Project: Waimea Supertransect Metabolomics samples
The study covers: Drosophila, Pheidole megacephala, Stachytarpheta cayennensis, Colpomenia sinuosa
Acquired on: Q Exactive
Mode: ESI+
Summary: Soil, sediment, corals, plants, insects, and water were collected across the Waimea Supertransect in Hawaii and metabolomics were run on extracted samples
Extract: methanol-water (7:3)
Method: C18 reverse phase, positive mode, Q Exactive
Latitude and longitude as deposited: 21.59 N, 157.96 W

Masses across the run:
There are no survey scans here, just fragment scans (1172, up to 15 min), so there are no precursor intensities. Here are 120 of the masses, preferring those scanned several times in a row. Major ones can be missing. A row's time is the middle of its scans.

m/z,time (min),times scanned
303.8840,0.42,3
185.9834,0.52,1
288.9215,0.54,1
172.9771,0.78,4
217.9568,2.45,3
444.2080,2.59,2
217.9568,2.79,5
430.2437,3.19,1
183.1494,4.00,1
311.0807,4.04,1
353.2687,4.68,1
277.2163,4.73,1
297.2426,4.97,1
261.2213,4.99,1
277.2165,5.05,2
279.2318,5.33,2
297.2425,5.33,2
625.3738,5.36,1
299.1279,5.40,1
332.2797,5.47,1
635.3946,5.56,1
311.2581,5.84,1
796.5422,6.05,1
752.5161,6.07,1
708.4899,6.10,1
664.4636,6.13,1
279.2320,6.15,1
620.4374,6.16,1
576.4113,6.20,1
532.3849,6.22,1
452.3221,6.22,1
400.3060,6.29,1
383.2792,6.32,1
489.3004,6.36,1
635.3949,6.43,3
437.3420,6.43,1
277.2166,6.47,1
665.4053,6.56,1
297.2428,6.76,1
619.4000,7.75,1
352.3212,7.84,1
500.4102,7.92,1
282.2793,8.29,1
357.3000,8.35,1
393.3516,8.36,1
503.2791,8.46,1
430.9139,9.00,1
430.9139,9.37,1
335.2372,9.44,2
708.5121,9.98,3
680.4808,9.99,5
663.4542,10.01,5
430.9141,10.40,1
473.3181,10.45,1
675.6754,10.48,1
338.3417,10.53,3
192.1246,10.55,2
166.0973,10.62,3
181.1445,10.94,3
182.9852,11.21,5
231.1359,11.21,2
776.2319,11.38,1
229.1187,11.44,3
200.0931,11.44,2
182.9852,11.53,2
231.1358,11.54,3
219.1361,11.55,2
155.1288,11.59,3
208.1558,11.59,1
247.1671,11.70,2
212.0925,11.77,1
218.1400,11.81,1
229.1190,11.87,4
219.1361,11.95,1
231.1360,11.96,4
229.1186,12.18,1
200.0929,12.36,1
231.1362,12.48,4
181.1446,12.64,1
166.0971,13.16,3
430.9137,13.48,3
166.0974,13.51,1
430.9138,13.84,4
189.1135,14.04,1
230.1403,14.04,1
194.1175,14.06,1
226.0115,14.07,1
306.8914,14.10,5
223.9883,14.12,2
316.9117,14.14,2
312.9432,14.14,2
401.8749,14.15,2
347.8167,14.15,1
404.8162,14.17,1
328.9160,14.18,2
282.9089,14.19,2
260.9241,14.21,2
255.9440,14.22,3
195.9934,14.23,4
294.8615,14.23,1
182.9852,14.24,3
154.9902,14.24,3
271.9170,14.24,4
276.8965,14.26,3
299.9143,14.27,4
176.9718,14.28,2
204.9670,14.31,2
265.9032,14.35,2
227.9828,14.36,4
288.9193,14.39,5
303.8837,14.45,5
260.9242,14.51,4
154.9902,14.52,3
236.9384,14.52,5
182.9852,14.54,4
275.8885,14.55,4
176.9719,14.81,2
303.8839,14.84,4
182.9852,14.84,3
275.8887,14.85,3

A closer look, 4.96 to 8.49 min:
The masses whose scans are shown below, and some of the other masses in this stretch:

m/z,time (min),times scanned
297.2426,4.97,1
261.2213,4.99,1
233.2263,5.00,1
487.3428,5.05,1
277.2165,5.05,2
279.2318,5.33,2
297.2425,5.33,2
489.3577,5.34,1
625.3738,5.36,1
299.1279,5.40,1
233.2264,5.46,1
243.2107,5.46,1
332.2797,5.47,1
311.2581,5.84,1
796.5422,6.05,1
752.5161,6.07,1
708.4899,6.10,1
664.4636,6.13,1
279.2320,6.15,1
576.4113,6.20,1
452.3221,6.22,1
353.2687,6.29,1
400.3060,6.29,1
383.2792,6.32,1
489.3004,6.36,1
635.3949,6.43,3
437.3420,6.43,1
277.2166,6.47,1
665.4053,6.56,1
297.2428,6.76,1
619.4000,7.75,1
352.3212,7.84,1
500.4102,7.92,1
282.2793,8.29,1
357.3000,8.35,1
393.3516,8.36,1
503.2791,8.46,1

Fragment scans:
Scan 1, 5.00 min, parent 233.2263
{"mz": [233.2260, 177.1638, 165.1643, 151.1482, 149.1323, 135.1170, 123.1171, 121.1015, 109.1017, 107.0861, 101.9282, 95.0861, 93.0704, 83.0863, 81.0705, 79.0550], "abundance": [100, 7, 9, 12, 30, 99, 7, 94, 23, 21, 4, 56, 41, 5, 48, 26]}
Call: The ion is C17H29+. (p = 1.00).
Annotated peaks: 79.0550: C6H7+; 81.0705: C6H9+; 83.0863: C6H11+; 93.0704: C7H9+; 95.0861: C7H11+; 107.0861: C8H11+; 109.1017: C8H13+; 121.1015: C9H13+; 123.1171: C9H15+; 135.1170: C10H15+ (C7H14 lost); 149.1323: C11H17+ (C6H12 lost); 151.1482: C11H19+ (C6H10 lost); 165.1643: C12H21+ (C5H8 lost); 177.1638: C13H21+ (C4H8 lost); 233.2260: C17H29+ (precursor)

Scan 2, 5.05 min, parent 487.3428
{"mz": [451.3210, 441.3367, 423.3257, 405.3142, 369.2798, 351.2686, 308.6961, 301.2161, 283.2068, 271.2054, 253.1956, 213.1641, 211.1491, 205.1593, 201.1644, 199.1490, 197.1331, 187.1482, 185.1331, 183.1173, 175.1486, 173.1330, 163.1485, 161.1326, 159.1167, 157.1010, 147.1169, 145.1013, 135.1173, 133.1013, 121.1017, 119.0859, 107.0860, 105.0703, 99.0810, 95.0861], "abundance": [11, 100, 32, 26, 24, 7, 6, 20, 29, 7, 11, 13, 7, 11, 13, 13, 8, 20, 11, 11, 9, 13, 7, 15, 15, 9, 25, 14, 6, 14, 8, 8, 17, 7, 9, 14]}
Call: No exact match. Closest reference: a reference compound, CC1CCC2(C(=O)O)CCC3(C)C(=CCC4C5(C)C(O)C(O)C(O)C(C)(C)C5CCC43C)C2C1(C)O ([M+H]+ 505.3524), shifted by -18.0106 (-H2O). Ion formula C30H47O5+. The formula is firmer than the structure.
Annotated peaks: 95.0861: C7H11+; 99.0810: C6H11O+; 105.0703: C8H9+; 107.0860: C8H11+; 119.0859: C9H11+; 121.1017: C9H13+; 133.1013: C10H13+; 135.1173: C10H15+; 145.1013: C11H13+; 147.1169: C11H15+; 157.1010: C12H13+; 159.1167: C12H15+; 161.1326: C12H17+; 163.1485: C12H19+; 173.1330: C13H17+; 175.1486: C13H19+; 185.1331: C14H17+; 187.1482: C14H19+; 199.1490: C15H19+; 201.1644: C15H21+; 205.1593: C14H21O+; 211.1491: C16H19+; 213.1641: C16H21+; 351.2686: C25H35O+; 369.2798: C25H37O2+; 423.3257: C29H43O2+ (CH2O2 + H2O lost); 441.3367: C29H45O3+ (CH2O2 lost); 451.3210: C30H43O3+ (2 H2O lost)

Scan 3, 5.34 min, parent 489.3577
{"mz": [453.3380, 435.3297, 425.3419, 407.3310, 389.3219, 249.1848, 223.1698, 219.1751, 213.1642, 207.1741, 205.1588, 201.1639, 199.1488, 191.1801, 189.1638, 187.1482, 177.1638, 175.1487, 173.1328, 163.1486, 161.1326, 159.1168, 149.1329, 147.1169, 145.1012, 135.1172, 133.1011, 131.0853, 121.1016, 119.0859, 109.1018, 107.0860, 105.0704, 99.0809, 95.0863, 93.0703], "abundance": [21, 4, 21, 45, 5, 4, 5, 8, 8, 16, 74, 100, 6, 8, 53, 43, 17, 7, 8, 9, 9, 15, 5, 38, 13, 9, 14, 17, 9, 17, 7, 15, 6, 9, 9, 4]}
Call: Tentative: euscaphic acid (C30H48O5, [M+H]+), CC1CCC2(C(=O)O)CCC3(C)C(=CCC4C5(C)CC(O)C(O)C(C)(C)C5CCC43C)C2C1(C)O, or a close isomer. The isomer arjunic acid (CC1(C)CCC2(C(=O)O)CCC3(C)C(=CCC4C5(C)CC(O)C(O)C(C)(C)C5CCC43C)C2C1O) fits about as well. Compound class: Prenol lipids.
Annotated peaks: 105.0704: C8H9+; 107.0860: C8H11+; 109.1018: C8H13+; 119.0859: C9H11+; 121.1016: C9H13+; 131.0853: C10H11+; 133.1011: C10H13+; 135.1172: C10H15+; 145.1012: C11H13+; 147.1169: C11H15+; 149.1329: C11H17+; 159.1168: C12H15+; 161.1326: C12H17+; 173.1328: C13H17+; 175.1487: C13H19+; 177.1638: C13H21+; 187.1482: C14H19+; 189.1638: C14H21+; 191.1801: C14H23+; 199.1488: C15H19+; 201.1639: C15H21+; 205.1588: C14H21O+; 207.1741: C14H23O+; 213.1642: C16H21+; 219.1751: C15H23O+; 407.3310: C29H43O+; 425.3419: C29H45O2+ (CH2O2 + H2O lost); 453.3380: C30H45O3+ (2 H2O lost)

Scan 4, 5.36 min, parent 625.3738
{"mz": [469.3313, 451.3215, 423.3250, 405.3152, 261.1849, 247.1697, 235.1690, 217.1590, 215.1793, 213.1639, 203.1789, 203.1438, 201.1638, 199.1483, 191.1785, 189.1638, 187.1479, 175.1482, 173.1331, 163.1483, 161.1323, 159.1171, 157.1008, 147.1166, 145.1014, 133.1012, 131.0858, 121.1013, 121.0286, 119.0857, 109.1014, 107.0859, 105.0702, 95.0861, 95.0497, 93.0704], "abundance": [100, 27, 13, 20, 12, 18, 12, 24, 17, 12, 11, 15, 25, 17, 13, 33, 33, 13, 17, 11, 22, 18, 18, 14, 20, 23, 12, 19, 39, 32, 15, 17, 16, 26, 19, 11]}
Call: Level 3: related to the [M+H]+ ion of 3-O-Galloylarjungenin, CC1(C)CCC2(C(=O)O)CCC3(C)C(=CCC4C5(C)CC(O)C(OC(=O)c6cc(O)c(O)c(O)c6)C(C)(CO)C5CCC43C)C2C1O, with -O2 (-31.9898 Da). Likely C37H52O8, observed as [M+H]+. Suggests two oxygens fewer. The link is tentative.
Annotated peaks: 93.0704: C7H9+; 95.0861: C7H11+; 105.0702: C8H9+; 107.0859: C8H11+; 109.1014: C8H13+; 119.0857: C9H11+; 121.0286: C7H5O2+; 121.1013: C9H13+; 131.0858: C10H11+; 133.1012: C10H13+; 145.1014: C11H13+; 147.1166: C11H15+; 159.1171: C12H15+; 161.1323: C12H17+; 163.1483: C12H19+; 173.1331: C13H17+; 175.1482: C13H19+; 187.1479: C14H19+; 189.1638: C14H21+; 199.1483: C15H19+; 201.1638: C15H21+; 213.1639: C16H21+; 215.1793: C16H23+; 217.1590: C15H21O+; 247.1697: C16H23O2+; 405.3152: C29H41O+; 423.3250: C29H43O2+; 451.3215: C30H43O3+; 469.3313: C30H45O4+

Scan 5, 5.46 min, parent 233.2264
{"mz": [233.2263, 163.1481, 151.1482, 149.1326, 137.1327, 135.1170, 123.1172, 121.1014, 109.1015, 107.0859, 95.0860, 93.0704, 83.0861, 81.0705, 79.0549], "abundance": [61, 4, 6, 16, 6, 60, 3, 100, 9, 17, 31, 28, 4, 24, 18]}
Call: The ion is C17H29+. (p = 1.00).
Annotated peaks: 79.0549: C6H7+; 81.0705: C6H9+; 83.0861: C6H11+; 93.0704: C7H9+; 95.0860: C7H11+; 107.0859: C8H11+; 109.1015: C8H13+; 121.1014: C9H13+; 135.1170: C10H15+ (C7H14 lost); 137.1327: C10H17+ (C7H12 lost); 149.1326: C11H17+ (C6H12 lost); 151.1482: C11H19+ (C6H10 lost); 233.2263: C17H29+ (precursor)

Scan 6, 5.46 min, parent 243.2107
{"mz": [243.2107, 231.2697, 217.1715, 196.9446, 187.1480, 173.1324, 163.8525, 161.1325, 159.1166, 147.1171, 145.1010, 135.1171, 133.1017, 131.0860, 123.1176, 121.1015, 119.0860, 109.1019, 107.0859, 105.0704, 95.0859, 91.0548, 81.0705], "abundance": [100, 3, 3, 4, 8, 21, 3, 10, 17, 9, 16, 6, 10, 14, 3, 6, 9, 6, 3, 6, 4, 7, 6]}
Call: The ion is C18H27+. (p = 1.00).
Annotated peaks: 81.0705: C6H9+; 91.0548: C7H7+; 95.0859: C7H11+; 105.0704: C8H9+; 107.0859: C8H11+; 109.1019: C8H13+; 119.0860: C9H11+; 121.1015: C9H13+; 123.1176: C9H15+; 131.0860: C10H11+; 133.1017: C10H13+; 135.1171: C10H15+; 145.1010: C11H13+ (C7H14 lost); 147.1171: C11H15+ (C7H12 lost); 159.1166: C12H15+ (C6H12 lost); 161.1325: C12H17+ (C6H10 lost); 173.1324: C13H17+ (C5H10 lost); 187.1480: C14H19+ (C4H8 lost); 243.2107: C18H27+ (precursor)

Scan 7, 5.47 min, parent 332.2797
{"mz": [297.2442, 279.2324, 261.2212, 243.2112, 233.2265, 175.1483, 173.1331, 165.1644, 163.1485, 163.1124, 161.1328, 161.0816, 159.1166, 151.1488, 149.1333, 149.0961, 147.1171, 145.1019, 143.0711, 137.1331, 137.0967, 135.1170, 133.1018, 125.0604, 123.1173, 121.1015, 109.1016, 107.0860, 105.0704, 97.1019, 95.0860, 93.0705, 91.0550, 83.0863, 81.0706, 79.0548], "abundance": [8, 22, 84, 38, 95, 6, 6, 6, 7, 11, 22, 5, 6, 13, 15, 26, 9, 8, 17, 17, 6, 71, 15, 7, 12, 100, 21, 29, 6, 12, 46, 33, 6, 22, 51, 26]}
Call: C18H38NO4+; most likely C18H34O4 as [M+NH4]+. No structure assigned. (p = 0.96).
Annotated peaks: 79.0548: C6H7+; 81.0706: C6H9+; 83.0863: C6H11+; 91.0550: C7H7+; 93.0705: C7H9+; 95.0860: C7H11+; 97.1019: C7H13+; 105.0704: C8H9+; 107.0860: C8H11+; 109.1016: C8H13+; 121.1015: C9H13+; 123.1173: C9H15+; 125.0604: C7H9O2+; 133.1018: C10H13+; 135.1170: C10H15+; 137.0967: C9H13O+; 137.1331: C10H17+; 143.0711: C7H11O3+; 145.1019: C11H13+; 147.1171: C11H15+; 149.0961: C10H13O+; 149.1333: C11H17+; 151.1488: C11H19+; 159.1166: C12H15+; 161.0816: C7H13O4+; 161.1328: C12H17+; 163.1124: C11H15O+; 163.1485: C12H19+; 165.1644: C12H21+; 173.1331: C13H17+; 175.1483: C13H19+; 233.2265: C17H29+; 243.2112: C18H27+; 261.2212: C18H29O+; 279.2324: C18H31O2+ (2 H2O + NH3 lost); 297.2442: C18H33O3+ (H2O + NH3 lost)

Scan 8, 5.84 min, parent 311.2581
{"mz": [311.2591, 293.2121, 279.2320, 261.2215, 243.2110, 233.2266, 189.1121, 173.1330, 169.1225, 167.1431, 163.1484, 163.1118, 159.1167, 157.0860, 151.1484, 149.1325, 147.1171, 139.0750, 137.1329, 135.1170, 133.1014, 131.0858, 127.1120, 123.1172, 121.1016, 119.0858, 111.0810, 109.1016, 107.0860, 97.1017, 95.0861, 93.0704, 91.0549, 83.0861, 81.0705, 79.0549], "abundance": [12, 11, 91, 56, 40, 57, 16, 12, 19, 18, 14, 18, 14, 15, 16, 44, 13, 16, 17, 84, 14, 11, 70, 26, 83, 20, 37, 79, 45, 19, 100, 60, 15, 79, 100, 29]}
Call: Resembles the [M+H]+ spectrum of FA 16:1 methyl ester (m/z 269.2475); the precursor differs by +C2H2O. Likely C19H34O3, observed as [M+H]+. The formula is firmer than the structure.
Annotated peaks: 81.0705: C6H9+; 83.0861: C6H11+; 93.0704: C7H9+; 95.0861: C7H11+; 97.1017: C7H13+; 107.0860: C8H11+; 109.1016: C8H13+; 111.0810: C7H11O+; 121.1016: C9H13+; 123.1172: C9H15+; 127.1120: C8H15O+; 135.1170: C10H15+; 137.1329: C10H17+; 139.0750: C8H11O2+; 149.1325: C11H17+; 163.1118: C11H15O+; 163.1484: C12H19+; 167.1431: C11H19O+; 261.2215: C18H29O+; 279.2320: C18H31O2+ (CH4O lost); 311.2591: C19H35O3+ (precursor)

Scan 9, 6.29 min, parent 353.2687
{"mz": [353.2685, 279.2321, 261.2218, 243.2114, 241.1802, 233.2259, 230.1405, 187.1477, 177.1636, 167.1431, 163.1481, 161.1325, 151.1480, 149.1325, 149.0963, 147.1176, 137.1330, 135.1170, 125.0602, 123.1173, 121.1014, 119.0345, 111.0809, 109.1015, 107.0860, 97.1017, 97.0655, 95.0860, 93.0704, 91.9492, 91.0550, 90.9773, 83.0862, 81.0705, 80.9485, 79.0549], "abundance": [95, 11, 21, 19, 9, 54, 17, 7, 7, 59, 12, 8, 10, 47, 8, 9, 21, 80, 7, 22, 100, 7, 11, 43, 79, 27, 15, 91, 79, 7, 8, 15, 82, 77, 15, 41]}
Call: The ion is C21H37O4+. (p = 1.00).
Annotated peaks: 79.0549: C6H7+; 81.0705: C6H9+; 83.0862: C6H11+; 91.0550: C7H7+; 93.0704: C7H9+; 95.0860: C7H11+; 97.0655: C6H9O+; 97.1017: C7H13+; 107.0860: C8H11+; 109.1015: C8H13+; 111.0809: C7H11O+; 119.0345: C4H7O4+; 121.1014: C9H13+; 123.1173: C9H15+; 125.0602: C7H9O2+; 135.1170: C10H15+; 137.1330: C10H17+; 147.1176: C11H15+; 149.0963: C10H13O+; 149.1325: C11H17+; 151.1480: C11H19+; 161.1325: C12H17+; 163.1481: C12H19+; 167.1431: C11H19O+; 177.1636: C13H21+; 187.1477: C14H19+; 241.1802: C14H25O3+; 243.2114: C18H27+; 261.2218: C18H29O+ (C3H8O3 lost); 279.2321: C18H31O2+ (C3H6O2 lost); 353.2685: C21H37O4+ (precursor)

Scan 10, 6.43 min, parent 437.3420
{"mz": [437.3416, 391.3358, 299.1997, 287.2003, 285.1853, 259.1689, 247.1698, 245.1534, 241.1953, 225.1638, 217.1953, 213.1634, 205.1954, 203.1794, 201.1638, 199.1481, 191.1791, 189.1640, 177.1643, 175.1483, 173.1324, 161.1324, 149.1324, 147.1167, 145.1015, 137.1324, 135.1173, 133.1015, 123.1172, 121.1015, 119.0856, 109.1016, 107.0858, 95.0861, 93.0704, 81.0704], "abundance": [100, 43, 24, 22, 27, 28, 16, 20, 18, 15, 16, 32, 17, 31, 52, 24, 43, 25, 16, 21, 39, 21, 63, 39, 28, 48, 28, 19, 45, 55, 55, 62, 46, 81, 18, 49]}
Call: The ion is C30H45O2+. (p = 1.00). Class: Prenol lipids.
Annotated peaks: 81.0704: C6H9+; 93.0704: C7H9+; 95.0861: C7H11+; 107.0858: C8H11+; 109.1016: C8H13+; 119.0856: C9H11+; 121.1015: C9H13+; 123.1172: C9H15+; 133.1015: C10H13+; 135.1173: C10H15+; 137.1324: C10H17+; 145.1015: C11H13+; 147.1167: C11H15+; 149.1324: C11H17+; 161.1324: C12H17+; 173.1324: C13H17+; 175.1483: C13H19+; 177.1643: C13H21+; 189.1640: C14H21+; 191.1791: C14H23+; 199.1481: C15H19+; 201.1638: C15H21+; 203.1794: C15H23+; 205.1954: C15H25+; 213.1634: C16H21+; 217.1953: C16H25+; 225.1638: C17H21+; 241.1953: C18H25+; 245.1534: C16H21O2+; 247.1698: C16H23O2+; 259.1689: C17H23O2+; 285.1853: C19H25O2+; 287.2003: C19H27O2+; 391.3358: C29H43+ (CH2O2 lost); 437.3416: C30H45O2+ (precursor)

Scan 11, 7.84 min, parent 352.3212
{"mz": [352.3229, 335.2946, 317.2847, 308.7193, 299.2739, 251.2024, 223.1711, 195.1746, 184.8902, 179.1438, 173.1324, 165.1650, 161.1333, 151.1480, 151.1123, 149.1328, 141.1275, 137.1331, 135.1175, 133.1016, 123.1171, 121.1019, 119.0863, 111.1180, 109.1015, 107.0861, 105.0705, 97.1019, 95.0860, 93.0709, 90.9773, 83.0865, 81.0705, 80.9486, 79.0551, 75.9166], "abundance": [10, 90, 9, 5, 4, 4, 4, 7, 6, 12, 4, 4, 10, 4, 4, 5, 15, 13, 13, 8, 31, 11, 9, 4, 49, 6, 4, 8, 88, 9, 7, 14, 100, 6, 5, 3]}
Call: A weak lead: FA 22:3, C22H38O2, [M+NH4]+. (p = 0.55).
Annotated peaks: 79.0551: C6H7+; 81.0705: C6H9+; 83.0865: C6H11+; 93.0709: C7H9+; 95.0860: C7H11+; 97.1019: C7H13+; 105.0705: C8H9+; 107.0861: C8H11+; 109.1015: C8H13+; 119.0863: C9H11+; 121.1019: C9H13+; 123.1171: C9H15+; 133.1016: C10H13+; 135.1175: C10H15+; 137.1331: C10H17+; 141.1275: C9H17O+; 149.1328: C11H17+; 151.1480: C11H19+; 161.1333: C12H17+; 173.1324: C13H17+; 179.1438: C12H19O+; 195.1746: C13H23O+; 317.2847: C22H37O+ (H2O + NH3 lost); 335.2946: C22H39O2+ (NH3 lost); 352.3229: C22H42NO2+ (precursor)

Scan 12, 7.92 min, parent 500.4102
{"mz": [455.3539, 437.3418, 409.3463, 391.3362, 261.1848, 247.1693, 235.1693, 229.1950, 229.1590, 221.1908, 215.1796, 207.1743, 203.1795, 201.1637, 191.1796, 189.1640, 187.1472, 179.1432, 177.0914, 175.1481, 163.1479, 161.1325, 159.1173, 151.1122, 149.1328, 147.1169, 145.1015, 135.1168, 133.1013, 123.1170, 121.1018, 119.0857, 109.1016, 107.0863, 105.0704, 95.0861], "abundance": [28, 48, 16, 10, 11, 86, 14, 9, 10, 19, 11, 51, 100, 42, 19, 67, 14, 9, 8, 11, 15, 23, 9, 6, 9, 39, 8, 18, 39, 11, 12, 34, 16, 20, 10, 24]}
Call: The ion is C32H54NO3+. (p = 0.99).
Annotated peaks: 95.0861: C7H11+; 105.0704: C8H9+; 107.0863: C8H11+; 109.1016: C8H13+; 119.0857: C9H11+; 121.1018: C9H13+; 123.1170: C9H15+; 133.1013: C10H13+; 135.1168: C10H15+; 145.1015: C11H13+; 147.1169: C11H15+; 149.1328: C11H17+; 151.1122: C10H15O+; 159.1173: C12H15+; 161.1325: C12H17+; 163.1479: C12H19+; 175.1481: C13H19+; 177.0914: C11H13O2+; 179.1432: C12H19O+; 189.1640: C14H21+; 191.1796: C14H23+; 201.1637: C15H21+; 203.1795: C15H23+; 207.1743: C14H23O+; 215.1796: C16H23+; 221.1908: C15H25O+; 229.1590: C16H21O+; 229.1950: C17H25+; 235.1693: C15H23O2+; 247.1693: C16H23O2+; 261.1848: C17H25O2+; 391.3362: C29H43+; 409.3463: C29H45O+ (C3H9NO2 lost); 437.3418: C30H45O2+; 455.3539: C30H47O3+ (C2H7N lost)

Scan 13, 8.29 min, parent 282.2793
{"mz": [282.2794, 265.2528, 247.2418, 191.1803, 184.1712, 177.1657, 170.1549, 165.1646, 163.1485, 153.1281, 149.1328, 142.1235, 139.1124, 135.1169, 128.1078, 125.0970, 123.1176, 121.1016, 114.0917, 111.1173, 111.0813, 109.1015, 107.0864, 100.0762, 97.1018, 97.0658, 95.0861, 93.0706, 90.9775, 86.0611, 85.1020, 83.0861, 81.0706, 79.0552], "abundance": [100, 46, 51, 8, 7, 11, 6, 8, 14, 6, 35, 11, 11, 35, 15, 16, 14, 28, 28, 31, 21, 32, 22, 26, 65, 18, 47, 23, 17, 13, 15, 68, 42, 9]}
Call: A weak lead: FA 18:1 amide, C18H35NO, [M+H]+. (p = 0.52).
Annotated peaks: 79.0552: C6H7+; 81.0706: C6H9+; 83.0861: C6H11+; 85.1020: C6H13+; 86.0611: C4H8NO+; 93.0706: C7H9+; 95.0861: C7H11+; 97.0658: C6H9O+; 97.1018: C7H13+; 100.0762: C5H10NO+; 107.0864: C8H11+; 109.1015: C8H13+; 111.0813: C7H11O+; 111.1173: C8H15+; 114.0917: C6H12NO+; 121.1016: C9H13+; 123.1176: C9H15+; 125.0970: C8H13O+; 128.1078: C7H14NO+; 135.1169: C10H15+; 139.1124: C9H15O+; 142.1235: C8H16NO+; 149.1328: C11H17+; 153.1281: C10H17O+; 165.1646: C12H21+; 170.1549: C10H20NO+; 247.2418: C18H31+ (H2O + NH3 lost); 265.2528: C18H33O+ (NH3 lost); 282.2794: C18H36NO+ (precursor)

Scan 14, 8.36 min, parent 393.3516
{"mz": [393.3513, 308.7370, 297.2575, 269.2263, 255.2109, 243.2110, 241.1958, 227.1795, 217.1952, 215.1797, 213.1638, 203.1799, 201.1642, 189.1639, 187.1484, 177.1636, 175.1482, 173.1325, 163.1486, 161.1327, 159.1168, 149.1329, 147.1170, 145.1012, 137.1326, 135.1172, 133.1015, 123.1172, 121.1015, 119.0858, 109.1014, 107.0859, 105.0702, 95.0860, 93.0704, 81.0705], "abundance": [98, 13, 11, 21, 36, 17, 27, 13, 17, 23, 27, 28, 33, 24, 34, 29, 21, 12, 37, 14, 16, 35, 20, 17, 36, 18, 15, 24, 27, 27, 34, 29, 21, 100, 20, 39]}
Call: Best ion formula, uncertain: C29H45+. (p = 0.86).
Annotated peaks: 81.0705: C6H9+; 93.0704: C7H9+; 95.0860: C7H11+; 105.0702: C8H9+; 107.0859: C8H11+; 109.1014: C8H13+; 119.0858: C9H11+; 121.1015: C9H13+; 123.1172: C9H15+; 133.1015: C10H13+; 135.1172: C10H15+; 137.1326: C10H17+; 145.1012: C11H13+; 147.1170: C11H15+; 149.1329: C11H17+; 159.1168: C12H15+; 161.1327: C12H17+; 163.1486: C12H19+; 173.1325: C13H17+; 175.1482: C13H19+; 177.1636: C13H21+; 187.1484: C14H19+; 189.1639: C14H21+; 201.1642: C15H21+; 203.1799: C15H23+; 213.1638: C16H21+; 215.1797: C16H23+; 217.1952: C16H25+; 227.1795: C17H23+; 241.1958: C18H25+; 243.2110: C18H27+; 255.2109: C19H27+; 269.2263: C20H29+; 297.2575: C22H33+ (C7H12 lost); 393.3513: C29H45+ (precursor)

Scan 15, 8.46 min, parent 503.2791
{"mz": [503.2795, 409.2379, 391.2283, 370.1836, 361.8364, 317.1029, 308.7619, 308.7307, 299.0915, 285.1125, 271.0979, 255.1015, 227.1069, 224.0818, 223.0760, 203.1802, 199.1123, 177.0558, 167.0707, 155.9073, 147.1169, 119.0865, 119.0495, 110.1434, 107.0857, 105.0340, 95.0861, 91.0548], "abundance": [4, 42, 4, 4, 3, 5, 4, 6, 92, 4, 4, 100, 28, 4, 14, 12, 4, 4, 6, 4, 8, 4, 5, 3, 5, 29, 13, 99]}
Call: Ranked ion formulas (unconfirmed): C32H39O5+, score 0.74. If C32H39O5+: fragments: 409.2379 C26H33O4+, 391.2283 C26H31O3+, 299.0915 C17H15O5+, 255.1015 C16H15O3+, 227.1069 C15H15O2+, 223.0760 C15H11O2+, 203.1802 C15H23+, 199.1123 C14H15O+, 167.0707 C9H11O3+, 147.1169 C11H15+, 119.0495 C8H7O+, 107.0857 C8H11+, 105.0340 C7H5O+, 95.0861 C7H11+, 91.0548 C7H7+.

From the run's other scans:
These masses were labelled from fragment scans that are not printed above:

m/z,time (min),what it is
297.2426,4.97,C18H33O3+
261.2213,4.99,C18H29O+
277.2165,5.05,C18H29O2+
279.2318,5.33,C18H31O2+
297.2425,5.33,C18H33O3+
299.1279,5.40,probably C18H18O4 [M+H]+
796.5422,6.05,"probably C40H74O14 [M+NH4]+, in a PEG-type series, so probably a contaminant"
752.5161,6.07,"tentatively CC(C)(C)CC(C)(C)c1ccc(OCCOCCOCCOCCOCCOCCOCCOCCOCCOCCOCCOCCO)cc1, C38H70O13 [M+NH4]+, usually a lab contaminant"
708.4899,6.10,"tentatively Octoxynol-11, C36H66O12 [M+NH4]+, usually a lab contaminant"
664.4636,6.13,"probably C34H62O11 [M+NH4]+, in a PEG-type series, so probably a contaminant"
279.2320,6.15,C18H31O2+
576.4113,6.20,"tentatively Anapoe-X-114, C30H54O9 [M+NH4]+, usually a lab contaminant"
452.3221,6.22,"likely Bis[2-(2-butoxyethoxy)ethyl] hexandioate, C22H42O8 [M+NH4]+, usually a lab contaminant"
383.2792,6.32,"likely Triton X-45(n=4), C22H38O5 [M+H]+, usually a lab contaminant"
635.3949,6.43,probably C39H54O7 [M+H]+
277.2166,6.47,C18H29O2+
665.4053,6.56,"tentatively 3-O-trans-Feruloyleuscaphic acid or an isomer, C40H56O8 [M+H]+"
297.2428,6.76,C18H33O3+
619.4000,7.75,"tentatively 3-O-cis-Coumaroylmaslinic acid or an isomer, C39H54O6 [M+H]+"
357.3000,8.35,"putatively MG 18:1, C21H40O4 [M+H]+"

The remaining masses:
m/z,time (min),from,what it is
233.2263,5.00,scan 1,C17H29+
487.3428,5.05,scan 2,C30H47O5+
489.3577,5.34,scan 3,"tentatively euscaphic acid or an isomer, C30H48O5 [M+H]+"
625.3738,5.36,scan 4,probably C37H52O8 [M+H]+
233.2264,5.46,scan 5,C17H29+
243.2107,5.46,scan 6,C18H27+
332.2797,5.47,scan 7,probably C18H34O4 [M+NH4]+
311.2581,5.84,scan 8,probably C19H34O3 [M+H]+
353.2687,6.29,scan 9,C21H37O4+
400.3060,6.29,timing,"probably [M+NH4]+ of the molecule that gives 383.2792 (likely Triton X-45(n=4)), usually a lab contaminant"
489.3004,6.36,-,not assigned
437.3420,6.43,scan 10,C30H45O2+
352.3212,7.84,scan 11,"tentatively FA 22:3, C22H38O2 [M+NH4]+"
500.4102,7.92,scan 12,C32H54NO3+
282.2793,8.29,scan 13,"tentatively FA 18:1 amide, C18H35NO [M+H]+, usually a lab contaminant"
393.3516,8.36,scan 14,tentatively C29H45+
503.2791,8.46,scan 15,not assigned

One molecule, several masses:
- At 6.32 min, 2 masses probably come from one molecule, likely Triton X-45(n=4) (C22H38O5), usually a lab contaminant: 383.2792 [M+H]+ and 400.3060 [M+NH4]+.